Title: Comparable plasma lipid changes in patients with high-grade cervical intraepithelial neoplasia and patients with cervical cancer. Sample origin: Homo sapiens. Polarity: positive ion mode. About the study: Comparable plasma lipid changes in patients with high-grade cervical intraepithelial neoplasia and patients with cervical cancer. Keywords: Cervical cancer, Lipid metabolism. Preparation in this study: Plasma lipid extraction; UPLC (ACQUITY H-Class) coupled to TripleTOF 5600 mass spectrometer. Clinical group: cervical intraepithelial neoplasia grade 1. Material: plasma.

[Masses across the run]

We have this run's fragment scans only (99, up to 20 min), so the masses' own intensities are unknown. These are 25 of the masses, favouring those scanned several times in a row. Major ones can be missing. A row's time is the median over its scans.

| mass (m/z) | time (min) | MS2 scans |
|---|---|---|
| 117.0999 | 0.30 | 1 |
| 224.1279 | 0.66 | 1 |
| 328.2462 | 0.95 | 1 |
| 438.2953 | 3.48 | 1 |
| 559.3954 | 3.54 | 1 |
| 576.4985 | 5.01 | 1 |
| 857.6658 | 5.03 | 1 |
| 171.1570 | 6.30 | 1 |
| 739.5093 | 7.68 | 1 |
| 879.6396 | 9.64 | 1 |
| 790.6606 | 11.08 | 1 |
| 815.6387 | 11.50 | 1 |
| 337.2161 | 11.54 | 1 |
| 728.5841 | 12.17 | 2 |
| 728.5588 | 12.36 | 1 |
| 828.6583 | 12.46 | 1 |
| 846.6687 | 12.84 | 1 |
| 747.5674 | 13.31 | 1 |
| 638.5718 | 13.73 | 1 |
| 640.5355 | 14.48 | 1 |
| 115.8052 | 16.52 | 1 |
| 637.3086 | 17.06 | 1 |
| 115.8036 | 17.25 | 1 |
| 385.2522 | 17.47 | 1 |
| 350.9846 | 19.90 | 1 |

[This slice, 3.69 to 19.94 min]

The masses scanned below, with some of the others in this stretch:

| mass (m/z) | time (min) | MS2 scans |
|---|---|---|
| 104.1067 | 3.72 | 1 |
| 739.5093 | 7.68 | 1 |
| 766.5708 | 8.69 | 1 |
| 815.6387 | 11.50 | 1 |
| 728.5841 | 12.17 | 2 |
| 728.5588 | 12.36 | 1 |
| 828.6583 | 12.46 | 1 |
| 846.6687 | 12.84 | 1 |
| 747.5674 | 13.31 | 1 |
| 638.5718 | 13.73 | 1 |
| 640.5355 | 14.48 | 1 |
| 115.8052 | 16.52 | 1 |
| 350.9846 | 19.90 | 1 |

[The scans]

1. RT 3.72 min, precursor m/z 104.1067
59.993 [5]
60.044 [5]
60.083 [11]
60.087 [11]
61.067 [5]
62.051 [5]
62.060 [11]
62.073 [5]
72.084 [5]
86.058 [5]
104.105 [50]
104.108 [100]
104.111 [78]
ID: Composition C5H14NO+; not identified further. A better scan would help confirm this.

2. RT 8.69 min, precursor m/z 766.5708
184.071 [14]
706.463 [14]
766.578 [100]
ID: Tentative composition C44H81NO7P+.

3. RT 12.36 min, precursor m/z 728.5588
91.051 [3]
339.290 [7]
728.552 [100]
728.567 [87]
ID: Tentative composition C41H79NO7P+. Likely class: Glycerophospholipids. A better scan would help confirm this.
Annotated peaks:
- 339.290: C21H39O3+
- 728.552: C41H79NO7P+ (precursor)
- 728.567: C41H79NO7P+ (precursor)

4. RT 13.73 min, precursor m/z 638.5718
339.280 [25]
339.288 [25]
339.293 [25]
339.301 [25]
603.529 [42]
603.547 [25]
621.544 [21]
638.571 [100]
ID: Tentative composition C39H76NO5+. Likely class: Glycerolipids.
Annotated peaks:
- 339.288: C21H39O3+
- 603.529: C39H71O4+ loss of H2O + NH3
- 621.544: C39H73O5+ loss of NH3
- 638.571: C39H76NO5+ (precursor)

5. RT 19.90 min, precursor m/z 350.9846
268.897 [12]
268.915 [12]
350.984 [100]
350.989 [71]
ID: Reads as inorganic or metal-containing ion.

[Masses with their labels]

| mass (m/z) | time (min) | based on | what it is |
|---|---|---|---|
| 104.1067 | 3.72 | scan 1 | probably C5H14NO+ |
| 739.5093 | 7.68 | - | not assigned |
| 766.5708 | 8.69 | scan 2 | tentatively C44H81NO7P+ |
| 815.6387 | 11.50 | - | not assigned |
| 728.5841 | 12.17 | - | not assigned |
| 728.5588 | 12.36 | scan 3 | tentatively C41H79NO7P+ |
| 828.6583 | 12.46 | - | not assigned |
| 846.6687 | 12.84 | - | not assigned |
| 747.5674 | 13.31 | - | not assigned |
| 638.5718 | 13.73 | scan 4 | tentatively C39H76NO5+ |
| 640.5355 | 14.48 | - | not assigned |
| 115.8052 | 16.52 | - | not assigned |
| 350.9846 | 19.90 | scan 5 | probably an inorganic or metal-containing ion |